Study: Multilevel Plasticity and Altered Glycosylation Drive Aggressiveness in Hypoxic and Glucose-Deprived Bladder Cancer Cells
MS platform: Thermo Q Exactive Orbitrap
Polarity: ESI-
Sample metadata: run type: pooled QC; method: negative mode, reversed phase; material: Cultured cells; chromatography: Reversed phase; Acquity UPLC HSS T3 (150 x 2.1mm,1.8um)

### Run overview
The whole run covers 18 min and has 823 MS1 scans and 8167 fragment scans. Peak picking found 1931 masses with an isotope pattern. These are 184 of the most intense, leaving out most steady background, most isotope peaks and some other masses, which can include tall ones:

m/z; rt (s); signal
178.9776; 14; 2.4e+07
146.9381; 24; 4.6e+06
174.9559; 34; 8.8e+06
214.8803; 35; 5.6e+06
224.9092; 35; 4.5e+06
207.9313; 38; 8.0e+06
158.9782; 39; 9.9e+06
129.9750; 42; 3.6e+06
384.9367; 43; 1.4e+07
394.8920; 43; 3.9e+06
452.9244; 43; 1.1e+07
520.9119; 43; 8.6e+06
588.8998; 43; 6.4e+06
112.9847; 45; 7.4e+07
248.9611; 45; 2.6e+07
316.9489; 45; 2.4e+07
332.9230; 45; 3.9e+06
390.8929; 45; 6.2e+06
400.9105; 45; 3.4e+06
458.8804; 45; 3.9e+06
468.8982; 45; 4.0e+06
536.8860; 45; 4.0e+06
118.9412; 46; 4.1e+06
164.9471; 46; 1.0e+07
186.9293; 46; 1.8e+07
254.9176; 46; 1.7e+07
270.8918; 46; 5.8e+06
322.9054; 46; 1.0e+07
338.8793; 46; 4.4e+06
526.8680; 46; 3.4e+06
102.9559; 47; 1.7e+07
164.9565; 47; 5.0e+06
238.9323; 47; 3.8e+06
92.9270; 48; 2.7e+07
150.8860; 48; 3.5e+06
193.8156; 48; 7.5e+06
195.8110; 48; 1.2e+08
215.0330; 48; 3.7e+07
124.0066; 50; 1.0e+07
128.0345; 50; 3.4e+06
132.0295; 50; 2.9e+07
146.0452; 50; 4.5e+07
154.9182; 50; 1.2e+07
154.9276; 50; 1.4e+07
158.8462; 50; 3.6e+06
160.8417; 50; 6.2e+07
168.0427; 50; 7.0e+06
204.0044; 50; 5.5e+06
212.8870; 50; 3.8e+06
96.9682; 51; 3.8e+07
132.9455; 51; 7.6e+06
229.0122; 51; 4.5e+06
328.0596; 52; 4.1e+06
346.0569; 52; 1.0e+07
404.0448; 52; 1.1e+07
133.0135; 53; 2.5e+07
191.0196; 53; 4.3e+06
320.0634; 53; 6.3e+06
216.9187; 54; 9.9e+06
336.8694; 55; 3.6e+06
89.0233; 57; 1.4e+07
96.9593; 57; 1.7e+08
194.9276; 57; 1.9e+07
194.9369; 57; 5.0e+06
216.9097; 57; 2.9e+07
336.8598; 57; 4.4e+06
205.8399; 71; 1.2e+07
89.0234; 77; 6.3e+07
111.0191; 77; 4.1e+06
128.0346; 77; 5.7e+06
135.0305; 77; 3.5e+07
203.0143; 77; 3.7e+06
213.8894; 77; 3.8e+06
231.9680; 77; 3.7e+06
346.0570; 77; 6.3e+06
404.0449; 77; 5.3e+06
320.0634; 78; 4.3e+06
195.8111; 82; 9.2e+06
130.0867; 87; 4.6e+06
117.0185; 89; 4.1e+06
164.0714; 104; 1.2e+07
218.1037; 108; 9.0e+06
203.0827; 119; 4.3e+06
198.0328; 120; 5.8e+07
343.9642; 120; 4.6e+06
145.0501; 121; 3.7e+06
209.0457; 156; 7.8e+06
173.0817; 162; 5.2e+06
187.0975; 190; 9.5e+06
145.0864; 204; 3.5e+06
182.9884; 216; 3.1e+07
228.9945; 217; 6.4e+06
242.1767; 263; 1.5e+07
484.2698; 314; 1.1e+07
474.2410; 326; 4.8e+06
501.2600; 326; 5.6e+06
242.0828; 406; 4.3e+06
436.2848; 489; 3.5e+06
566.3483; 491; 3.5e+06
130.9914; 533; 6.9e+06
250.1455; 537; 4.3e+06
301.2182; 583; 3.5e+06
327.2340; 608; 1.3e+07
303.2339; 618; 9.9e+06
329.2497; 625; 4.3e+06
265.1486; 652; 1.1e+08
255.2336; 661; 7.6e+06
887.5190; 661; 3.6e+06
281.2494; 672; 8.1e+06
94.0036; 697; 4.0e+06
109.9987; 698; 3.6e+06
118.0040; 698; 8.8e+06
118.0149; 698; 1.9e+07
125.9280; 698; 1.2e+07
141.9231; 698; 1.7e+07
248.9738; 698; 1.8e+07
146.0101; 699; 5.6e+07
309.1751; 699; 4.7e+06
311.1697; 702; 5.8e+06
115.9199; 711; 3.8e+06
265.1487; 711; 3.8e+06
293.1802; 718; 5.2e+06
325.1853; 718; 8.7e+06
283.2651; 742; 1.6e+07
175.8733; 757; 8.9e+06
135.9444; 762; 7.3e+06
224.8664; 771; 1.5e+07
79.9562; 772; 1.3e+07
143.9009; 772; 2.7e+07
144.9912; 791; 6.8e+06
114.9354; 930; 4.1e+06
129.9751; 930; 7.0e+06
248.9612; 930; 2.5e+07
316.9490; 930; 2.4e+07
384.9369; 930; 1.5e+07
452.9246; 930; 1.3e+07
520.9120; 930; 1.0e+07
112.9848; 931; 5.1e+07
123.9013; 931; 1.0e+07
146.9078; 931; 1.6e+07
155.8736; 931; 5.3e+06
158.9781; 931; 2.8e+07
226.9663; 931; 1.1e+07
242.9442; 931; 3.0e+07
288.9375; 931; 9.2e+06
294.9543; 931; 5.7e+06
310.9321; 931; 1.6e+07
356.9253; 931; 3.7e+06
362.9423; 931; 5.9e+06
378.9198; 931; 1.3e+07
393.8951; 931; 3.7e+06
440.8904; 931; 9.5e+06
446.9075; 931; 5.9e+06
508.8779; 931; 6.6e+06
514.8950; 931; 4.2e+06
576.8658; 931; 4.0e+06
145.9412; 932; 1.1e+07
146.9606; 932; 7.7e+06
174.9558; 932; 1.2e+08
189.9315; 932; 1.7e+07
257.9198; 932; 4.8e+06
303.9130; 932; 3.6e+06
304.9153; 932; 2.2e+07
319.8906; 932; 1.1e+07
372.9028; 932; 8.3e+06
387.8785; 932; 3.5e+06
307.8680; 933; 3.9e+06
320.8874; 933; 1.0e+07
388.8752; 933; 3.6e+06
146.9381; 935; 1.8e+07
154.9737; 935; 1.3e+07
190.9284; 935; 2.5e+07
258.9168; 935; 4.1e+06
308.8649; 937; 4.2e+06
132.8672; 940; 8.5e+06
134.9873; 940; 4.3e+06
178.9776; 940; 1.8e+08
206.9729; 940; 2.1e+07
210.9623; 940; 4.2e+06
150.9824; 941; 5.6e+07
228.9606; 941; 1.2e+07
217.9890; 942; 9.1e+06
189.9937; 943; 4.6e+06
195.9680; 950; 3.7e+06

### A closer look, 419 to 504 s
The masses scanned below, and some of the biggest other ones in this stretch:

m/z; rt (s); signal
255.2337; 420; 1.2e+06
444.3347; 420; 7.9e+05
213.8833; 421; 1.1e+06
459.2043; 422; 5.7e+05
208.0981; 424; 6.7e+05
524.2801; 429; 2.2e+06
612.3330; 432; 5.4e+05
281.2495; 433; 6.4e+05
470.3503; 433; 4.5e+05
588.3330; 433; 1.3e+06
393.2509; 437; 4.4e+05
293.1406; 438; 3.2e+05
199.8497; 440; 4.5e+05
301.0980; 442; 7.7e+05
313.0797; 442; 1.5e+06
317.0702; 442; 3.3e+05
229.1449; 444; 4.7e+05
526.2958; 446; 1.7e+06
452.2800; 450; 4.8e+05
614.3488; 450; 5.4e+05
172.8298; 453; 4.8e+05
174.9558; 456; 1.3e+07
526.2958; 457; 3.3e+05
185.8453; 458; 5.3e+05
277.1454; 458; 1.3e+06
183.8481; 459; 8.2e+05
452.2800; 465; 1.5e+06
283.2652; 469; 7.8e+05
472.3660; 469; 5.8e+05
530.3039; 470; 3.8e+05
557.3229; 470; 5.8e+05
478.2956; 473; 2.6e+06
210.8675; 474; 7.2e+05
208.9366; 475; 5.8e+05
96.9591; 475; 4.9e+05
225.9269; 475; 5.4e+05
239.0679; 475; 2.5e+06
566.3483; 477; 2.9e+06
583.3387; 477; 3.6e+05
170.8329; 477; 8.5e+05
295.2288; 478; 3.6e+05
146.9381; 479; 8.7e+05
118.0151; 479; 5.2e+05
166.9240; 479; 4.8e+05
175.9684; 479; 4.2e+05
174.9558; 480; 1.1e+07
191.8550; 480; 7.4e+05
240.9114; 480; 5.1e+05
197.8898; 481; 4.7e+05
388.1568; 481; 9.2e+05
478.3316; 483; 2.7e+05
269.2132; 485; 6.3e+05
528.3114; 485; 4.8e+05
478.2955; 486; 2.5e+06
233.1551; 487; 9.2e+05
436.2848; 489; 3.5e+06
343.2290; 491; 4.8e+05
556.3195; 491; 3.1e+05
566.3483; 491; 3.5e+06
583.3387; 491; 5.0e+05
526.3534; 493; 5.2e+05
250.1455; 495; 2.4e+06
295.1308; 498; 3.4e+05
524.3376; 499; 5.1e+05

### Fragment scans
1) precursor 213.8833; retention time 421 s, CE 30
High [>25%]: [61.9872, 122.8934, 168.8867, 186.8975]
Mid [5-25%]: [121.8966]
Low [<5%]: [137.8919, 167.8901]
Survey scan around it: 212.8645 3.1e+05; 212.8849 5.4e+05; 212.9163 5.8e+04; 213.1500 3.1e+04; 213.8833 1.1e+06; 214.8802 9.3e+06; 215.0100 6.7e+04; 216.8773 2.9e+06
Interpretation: Reads as inorganic or metal-containing ion. Estimated probability 0.80.

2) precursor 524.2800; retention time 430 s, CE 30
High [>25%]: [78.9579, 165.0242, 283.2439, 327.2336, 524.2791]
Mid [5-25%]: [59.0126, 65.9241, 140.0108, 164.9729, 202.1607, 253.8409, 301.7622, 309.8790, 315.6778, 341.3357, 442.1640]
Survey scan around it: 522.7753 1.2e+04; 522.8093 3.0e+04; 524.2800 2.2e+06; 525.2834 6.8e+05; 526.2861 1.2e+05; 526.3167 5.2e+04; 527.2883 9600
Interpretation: The ion is C27H43NO7P-. A better scan would help confirm this.

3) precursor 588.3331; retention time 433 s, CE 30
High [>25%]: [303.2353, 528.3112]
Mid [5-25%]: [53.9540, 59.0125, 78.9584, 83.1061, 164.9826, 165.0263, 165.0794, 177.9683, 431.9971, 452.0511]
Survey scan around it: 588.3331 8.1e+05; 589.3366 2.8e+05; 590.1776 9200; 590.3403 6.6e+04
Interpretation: The ion is C29H51NO9P-. A better scan would help confirm this.

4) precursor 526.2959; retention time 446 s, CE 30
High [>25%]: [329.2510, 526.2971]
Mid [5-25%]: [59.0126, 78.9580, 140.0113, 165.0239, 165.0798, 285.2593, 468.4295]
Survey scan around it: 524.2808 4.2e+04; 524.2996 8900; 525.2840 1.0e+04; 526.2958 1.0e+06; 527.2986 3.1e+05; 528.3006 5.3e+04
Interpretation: The ion is C27H45NO7P-. A better scan would help confirm this.

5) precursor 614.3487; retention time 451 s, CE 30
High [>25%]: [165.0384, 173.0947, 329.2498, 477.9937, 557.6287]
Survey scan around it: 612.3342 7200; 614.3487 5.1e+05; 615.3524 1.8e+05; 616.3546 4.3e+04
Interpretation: The ion is C31H53NO9P-. A better scan would help confirm this.

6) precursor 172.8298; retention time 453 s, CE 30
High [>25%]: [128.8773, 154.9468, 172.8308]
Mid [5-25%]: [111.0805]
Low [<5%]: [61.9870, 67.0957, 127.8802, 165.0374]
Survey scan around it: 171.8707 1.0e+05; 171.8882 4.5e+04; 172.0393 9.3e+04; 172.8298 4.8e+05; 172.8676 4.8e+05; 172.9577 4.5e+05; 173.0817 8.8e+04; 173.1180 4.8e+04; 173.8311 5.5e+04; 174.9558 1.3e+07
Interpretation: Reads as inorganic or metal-containing ion. Estimated probability 0.80. The spectrum may be mixed.

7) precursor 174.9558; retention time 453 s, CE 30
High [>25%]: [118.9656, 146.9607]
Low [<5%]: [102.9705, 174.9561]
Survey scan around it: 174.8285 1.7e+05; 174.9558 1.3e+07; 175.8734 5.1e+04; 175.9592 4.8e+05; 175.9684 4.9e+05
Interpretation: Reads as inorganic or metal-containing ion. Estimated probability 0.80.

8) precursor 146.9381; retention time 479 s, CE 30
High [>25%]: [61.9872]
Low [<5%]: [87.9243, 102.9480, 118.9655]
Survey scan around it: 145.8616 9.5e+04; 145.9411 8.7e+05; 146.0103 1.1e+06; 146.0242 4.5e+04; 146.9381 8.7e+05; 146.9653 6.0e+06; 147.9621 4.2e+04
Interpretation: Reads as inorganic or metal-containing ion. A better scan would help confirm this. Estimated probability 0.77. The spectrum may be mixed.

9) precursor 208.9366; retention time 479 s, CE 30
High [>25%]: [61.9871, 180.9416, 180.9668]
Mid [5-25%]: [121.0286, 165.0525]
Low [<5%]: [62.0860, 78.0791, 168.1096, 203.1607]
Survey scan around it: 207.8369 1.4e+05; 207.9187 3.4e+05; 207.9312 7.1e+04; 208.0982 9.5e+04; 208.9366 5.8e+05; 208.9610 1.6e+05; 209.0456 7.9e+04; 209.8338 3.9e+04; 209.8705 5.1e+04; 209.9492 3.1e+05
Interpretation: Reads as inorganic or metal-containing ion. Estimated probability 0.80.

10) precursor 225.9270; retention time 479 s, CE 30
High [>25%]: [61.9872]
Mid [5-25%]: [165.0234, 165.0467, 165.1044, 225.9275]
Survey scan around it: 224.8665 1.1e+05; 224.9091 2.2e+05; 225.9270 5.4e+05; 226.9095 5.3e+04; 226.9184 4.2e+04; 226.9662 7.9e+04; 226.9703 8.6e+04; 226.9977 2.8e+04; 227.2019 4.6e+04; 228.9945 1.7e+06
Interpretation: Reads as inorganic or metal-containing ion. A better scan would help confirm this. Estimated probability 0.78.

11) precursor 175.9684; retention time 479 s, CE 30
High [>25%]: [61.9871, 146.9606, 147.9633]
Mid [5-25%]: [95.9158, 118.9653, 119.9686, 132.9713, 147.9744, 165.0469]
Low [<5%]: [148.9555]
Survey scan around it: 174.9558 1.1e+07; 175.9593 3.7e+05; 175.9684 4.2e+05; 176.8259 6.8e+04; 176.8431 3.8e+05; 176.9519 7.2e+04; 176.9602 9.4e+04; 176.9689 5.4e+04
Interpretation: Reads as inorganic or metal-containing ion. Estimated probability 0.80. The spectrum may be mixed.

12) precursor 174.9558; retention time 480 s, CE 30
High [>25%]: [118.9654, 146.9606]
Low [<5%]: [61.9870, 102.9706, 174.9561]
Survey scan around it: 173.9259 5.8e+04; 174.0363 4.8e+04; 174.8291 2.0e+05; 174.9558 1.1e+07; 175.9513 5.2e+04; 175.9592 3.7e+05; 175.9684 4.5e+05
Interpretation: Reads as inorganic or metal-containing ion. Estimated probability 0.80.

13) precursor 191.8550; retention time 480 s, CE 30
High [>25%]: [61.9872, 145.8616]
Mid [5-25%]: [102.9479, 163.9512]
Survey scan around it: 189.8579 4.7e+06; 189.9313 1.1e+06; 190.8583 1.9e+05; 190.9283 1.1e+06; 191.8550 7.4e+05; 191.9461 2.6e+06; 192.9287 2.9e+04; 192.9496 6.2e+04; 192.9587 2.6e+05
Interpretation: Reads as inorganic or metal-containing ion. Estimated probability 0.80. The spectrum may be mixed.

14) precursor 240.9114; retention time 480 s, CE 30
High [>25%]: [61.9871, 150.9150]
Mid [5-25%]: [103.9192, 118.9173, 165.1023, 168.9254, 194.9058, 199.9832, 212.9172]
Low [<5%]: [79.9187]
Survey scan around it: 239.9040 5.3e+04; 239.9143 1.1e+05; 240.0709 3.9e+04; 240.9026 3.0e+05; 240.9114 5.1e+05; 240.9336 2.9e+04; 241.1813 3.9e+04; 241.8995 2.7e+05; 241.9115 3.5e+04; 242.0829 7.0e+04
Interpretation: Reads as inorganic or metal-containing ion. Estimated probability 0.80.

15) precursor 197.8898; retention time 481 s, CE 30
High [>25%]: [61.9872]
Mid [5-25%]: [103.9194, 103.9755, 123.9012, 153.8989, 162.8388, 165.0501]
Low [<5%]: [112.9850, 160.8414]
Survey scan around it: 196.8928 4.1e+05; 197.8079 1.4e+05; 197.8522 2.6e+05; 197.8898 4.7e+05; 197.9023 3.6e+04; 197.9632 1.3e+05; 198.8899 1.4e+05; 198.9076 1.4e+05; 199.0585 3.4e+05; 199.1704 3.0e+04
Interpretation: Reads as inorganic or metal-containing ion. Estimated probability 0.80. The spectrum may be mixed.

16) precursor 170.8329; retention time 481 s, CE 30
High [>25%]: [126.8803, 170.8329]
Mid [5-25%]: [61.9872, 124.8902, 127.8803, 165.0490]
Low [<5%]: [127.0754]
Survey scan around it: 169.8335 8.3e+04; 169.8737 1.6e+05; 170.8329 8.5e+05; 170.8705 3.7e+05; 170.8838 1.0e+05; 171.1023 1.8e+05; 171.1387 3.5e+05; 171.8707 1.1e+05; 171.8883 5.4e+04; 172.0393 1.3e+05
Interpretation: Reads as inorganic or metal-containing ion. Estimated probability 0.80. The spectrum may be mixed.

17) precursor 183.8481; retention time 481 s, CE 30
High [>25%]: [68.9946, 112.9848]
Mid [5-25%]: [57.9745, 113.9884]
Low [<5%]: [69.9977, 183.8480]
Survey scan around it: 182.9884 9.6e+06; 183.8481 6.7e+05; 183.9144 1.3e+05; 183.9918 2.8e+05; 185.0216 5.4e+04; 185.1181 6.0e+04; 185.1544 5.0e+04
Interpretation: Reads as inorganic or metal-containing ion. Estimated probability 0.80.

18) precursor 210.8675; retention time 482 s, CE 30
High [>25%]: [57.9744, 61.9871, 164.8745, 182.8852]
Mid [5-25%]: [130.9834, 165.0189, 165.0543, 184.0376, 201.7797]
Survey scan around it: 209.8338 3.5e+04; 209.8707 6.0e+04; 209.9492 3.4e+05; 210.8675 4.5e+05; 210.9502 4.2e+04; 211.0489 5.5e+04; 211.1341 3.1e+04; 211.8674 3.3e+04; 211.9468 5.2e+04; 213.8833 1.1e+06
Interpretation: Reads as inorganic or metal-containing ion. Estimated probability 0.80.

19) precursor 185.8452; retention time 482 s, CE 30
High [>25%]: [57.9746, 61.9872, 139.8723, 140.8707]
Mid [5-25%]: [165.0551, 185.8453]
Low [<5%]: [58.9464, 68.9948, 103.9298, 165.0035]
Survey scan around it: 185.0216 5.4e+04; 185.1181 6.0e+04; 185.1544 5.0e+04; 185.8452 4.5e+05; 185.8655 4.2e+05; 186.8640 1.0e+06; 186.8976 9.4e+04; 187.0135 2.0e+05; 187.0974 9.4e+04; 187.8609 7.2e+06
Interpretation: Reads as inorganic or metal-containing ion. Estimated probability 0.80. The spectrum may be mixed.

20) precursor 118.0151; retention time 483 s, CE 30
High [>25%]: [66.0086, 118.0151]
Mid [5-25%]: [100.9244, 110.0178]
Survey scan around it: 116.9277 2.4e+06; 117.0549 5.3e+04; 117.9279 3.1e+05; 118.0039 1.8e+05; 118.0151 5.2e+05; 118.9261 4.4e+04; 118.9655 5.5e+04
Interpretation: The ion is C3H4NO4-. A better scan would help confirm this. The spectrum may be mixed.

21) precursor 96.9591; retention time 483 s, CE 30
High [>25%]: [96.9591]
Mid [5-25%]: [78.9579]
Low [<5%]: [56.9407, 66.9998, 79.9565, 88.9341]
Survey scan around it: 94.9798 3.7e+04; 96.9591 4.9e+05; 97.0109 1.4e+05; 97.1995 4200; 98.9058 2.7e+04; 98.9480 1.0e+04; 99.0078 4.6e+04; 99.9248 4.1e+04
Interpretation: Reads as inorganic or metal-containing ion. Estimated probability 0.65.

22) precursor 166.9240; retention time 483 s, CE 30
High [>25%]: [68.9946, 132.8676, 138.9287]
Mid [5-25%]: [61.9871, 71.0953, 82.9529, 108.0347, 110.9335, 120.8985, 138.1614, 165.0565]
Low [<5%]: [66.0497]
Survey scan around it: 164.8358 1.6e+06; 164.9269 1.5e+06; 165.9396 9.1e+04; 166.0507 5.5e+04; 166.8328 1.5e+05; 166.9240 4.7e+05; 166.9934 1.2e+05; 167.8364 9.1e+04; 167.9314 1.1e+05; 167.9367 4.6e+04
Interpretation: Reads as inorganic or metal-containing ion. Estimated probability 0.80.

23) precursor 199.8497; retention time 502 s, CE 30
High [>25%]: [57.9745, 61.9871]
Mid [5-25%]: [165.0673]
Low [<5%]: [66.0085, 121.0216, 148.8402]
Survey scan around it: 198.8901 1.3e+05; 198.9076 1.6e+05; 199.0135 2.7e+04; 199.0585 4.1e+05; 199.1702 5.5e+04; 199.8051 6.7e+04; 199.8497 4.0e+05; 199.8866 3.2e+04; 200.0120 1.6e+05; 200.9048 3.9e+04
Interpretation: Reads as inorganic or metal-containing ion. A better scan would help confirm this. Estimated probability 0.78. The spectrum may be mixed.

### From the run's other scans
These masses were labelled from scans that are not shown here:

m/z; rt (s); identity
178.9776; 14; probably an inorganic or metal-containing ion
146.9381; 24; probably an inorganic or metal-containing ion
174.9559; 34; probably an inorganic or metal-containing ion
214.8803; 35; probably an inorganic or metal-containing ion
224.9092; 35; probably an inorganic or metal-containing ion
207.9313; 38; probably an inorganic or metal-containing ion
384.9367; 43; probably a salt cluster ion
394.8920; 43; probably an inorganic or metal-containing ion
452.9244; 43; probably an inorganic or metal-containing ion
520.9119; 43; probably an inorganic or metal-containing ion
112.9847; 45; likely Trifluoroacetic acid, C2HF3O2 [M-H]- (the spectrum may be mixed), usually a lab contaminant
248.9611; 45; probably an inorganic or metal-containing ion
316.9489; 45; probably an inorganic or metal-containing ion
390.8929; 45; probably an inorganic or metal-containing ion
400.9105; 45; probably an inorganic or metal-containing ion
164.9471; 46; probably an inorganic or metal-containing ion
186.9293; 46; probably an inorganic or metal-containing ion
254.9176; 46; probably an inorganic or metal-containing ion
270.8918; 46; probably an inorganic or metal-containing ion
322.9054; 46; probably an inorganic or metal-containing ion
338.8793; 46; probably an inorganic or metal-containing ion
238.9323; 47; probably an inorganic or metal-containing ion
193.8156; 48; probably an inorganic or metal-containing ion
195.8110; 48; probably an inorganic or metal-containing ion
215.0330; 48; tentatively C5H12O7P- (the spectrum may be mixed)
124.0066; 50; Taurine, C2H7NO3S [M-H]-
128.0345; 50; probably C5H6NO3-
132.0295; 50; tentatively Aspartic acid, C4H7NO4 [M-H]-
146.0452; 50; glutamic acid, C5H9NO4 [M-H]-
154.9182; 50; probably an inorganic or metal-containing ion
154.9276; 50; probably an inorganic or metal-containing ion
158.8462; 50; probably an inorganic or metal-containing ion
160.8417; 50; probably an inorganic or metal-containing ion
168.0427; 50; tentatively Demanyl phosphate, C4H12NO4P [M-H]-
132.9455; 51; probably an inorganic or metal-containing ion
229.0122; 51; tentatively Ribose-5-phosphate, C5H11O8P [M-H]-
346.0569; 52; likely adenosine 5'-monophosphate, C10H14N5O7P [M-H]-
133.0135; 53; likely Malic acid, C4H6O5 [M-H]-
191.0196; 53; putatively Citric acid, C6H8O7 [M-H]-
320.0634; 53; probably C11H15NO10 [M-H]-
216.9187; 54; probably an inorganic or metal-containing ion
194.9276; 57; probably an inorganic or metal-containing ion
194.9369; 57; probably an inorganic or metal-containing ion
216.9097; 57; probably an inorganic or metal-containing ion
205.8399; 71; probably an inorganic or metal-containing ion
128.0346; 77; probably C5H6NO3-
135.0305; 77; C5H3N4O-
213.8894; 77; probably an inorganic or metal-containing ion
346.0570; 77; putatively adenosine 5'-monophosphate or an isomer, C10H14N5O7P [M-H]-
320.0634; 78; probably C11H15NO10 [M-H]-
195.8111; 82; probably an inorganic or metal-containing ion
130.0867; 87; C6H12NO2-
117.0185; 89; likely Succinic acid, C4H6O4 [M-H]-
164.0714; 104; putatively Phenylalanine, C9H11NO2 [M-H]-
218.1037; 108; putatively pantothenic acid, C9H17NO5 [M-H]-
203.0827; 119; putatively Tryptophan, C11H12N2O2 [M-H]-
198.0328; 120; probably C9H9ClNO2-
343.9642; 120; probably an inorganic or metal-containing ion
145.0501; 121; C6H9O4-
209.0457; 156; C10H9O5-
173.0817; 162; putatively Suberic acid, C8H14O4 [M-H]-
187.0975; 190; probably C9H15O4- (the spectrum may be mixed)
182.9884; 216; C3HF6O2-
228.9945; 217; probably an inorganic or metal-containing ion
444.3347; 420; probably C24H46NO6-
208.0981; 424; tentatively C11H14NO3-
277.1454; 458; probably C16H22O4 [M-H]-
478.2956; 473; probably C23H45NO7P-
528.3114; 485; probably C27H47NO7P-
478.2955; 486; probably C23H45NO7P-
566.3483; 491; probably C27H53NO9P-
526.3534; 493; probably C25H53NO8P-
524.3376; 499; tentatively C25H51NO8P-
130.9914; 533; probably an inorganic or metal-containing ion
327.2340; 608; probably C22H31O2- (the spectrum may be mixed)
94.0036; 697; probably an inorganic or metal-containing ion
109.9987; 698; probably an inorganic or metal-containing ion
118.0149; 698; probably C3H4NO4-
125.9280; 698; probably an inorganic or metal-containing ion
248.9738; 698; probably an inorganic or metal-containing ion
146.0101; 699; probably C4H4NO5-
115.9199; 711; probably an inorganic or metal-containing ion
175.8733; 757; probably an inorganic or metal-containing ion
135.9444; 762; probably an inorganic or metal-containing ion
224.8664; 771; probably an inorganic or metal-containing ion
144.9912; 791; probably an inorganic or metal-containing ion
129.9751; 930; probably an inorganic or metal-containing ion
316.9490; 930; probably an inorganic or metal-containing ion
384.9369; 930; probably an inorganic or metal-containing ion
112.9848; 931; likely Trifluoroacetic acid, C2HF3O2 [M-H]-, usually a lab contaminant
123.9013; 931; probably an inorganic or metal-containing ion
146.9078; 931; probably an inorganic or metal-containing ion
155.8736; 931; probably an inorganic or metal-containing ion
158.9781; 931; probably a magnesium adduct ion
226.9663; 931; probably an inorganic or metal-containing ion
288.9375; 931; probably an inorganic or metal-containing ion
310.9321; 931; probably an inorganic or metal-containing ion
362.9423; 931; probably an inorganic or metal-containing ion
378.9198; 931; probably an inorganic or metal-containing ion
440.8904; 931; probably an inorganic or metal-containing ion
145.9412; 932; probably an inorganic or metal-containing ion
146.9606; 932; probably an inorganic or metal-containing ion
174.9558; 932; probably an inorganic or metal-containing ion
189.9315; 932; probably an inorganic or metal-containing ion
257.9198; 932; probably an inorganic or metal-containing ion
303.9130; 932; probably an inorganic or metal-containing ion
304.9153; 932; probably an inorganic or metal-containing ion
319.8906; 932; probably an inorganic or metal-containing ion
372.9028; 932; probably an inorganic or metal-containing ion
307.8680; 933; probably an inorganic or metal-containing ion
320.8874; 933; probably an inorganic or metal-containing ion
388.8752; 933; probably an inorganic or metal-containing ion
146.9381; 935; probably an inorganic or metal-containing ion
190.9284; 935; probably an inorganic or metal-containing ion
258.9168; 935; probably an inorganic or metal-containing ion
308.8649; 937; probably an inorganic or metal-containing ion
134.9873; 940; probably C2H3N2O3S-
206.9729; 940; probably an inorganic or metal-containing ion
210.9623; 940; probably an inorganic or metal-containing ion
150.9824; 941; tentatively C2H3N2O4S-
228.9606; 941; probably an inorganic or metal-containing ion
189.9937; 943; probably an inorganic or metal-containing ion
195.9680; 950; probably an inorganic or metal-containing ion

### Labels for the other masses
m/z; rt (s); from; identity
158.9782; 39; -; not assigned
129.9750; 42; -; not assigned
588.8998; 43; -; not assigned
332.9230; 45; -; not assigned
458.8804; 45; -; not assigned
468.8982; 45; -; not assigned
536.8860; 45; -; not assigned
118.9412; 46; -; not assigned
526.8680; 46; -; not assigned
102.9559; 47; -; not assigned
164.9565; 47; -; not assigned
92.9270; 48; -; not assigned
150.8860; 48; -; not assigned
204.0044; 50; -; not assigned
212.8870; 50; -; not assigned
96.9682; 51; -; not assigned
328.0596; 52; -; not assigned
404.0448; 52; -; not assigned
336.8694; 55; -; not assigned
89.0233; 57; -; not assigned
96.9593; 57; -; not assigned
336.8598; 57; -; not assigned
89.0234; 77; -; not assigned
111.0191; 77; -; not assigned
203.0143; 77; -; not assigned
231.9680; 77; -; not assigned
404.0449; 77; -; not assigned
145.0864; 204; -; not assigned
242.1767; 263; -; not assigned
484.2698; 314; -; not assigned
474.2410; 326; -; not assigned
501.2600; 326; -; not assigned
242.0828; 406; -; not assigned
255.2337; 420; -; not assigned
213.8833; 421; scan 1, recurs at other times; probably an inorganic or metal-containing ion (perhaps background, or a peak's tail)
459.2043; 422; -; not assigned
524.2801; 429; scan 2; probably C27H43NO7P-
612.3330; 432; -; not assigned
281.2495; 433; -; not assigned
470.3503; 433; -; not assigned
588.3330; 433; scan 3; probably C29H51NO9P-
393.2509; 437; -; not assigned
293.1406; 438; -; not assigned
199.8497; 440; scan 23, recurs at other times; probably an inorganic or metal-containing ion (perhaps background, or a peak's tail)
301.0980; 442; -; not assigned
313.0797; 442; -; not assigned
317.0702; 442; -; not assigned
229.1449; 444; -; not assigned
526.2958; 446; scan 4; probably C27H45NO7P-
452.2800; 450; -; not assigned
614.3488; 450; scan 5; probably C31H53NO9P-
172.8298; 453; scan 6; probably an inorganic or metal-containing ion
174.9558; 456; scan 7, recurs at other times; probably an inorganic or metal-containing ion (perhaps background, or a peak's tail)
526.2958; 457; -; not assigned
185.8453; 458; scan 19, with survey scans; probably an isotope peak of 183.8481
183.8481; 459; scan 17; probably an inorganic or metal-containing ion
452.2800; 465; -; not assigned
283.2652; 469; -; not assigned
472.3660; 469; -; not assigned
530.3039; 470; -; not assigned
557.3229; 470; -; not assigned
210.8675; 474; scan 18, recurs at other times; probably an inorganic or metal-containing ion (perhaps background, or a peak's tail)
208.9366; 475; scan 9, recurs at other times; probably an inorganic or metal-containing ion (perhaps background, or a peak's tail)
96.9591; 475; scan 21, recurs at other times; probably an inorganic or metal-containing ion (perhaps background, or a peak's tail)
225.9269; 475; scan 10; probably an inorganic or metal-containing ion
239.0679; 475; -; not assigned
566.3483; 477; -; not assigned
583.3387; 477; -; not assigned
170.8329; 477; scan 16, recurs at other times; probably an inorganic or metal-containing ion (perhaps background, or a peak's tail)
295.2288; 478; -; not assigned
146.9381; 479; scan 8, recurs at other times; probably an inorganic or metal-containing ion (perhaps background, or a peak's tail)
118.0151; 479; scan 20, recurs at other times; probably C3H4NO4- (the spectrum may be mixed) (perhaps background, or a peak's tail)
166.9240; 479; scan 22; probably an inorganic or metal-containing ion
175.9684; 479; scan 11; probably an inorganic or metal-containing ion
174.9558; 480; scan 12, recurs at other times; probably an inorganic or metal-containing ion (perhaps background, or a peak's tail)
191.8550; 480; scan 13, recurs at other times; probably an inorganic or metal-containing ion (perhaps background, or a peak's tail)
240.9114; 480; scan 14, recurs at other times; probably an inorganic or metal-containing ion (perhaps background, or a peak's tail)
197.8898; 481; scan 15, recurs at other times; probably an inorganic or metal-containing ion (perhaps background, or a peak's tail)
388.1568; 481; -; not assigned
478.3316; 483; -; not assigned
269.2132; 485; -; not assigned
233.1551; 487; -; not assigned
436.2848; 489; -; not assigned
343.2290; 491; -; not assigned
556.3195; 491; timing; probably [M+Cl]- of the molecule that gives 566.3483 (C26H52NO7P)
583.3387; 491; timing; probably [M+NO3]- of the molecule that gives 566.3483 (C26H52NO7P)
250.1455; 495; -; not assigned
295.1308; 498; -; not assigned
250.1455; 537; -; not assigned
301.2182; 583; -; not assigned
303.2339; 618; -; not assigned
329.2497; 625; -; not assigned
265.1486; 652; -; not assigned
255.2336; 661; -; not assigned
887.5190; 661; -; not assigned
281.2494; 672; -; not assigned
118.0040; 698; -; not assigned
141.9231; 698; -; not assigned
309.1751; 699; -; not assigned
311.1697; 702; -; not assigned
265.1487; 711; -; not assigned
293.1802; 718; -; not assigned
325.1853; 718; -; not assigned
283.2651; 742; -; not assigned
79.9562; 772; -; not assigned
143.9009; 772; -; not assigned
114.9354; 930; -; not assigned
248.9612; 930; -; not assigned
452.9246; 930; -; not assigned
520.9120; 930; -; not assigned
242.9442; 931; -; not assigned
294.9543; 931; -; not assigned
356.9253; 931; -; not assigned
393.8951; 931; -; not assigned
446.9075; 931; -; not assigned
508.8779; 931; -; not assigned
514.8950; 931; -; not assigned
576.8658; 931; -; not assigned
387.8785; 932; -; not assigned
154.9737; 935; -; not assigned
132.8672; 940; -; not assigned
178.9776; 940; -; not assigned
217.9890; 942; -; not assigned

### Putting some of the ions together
- At 491 s, 3 masses probably come from one molecule, C26H52NO7P: 566.3483 [M+HCOO]-, 556.3195 [M+Cl]- and 583.3387 [M+NO3]-.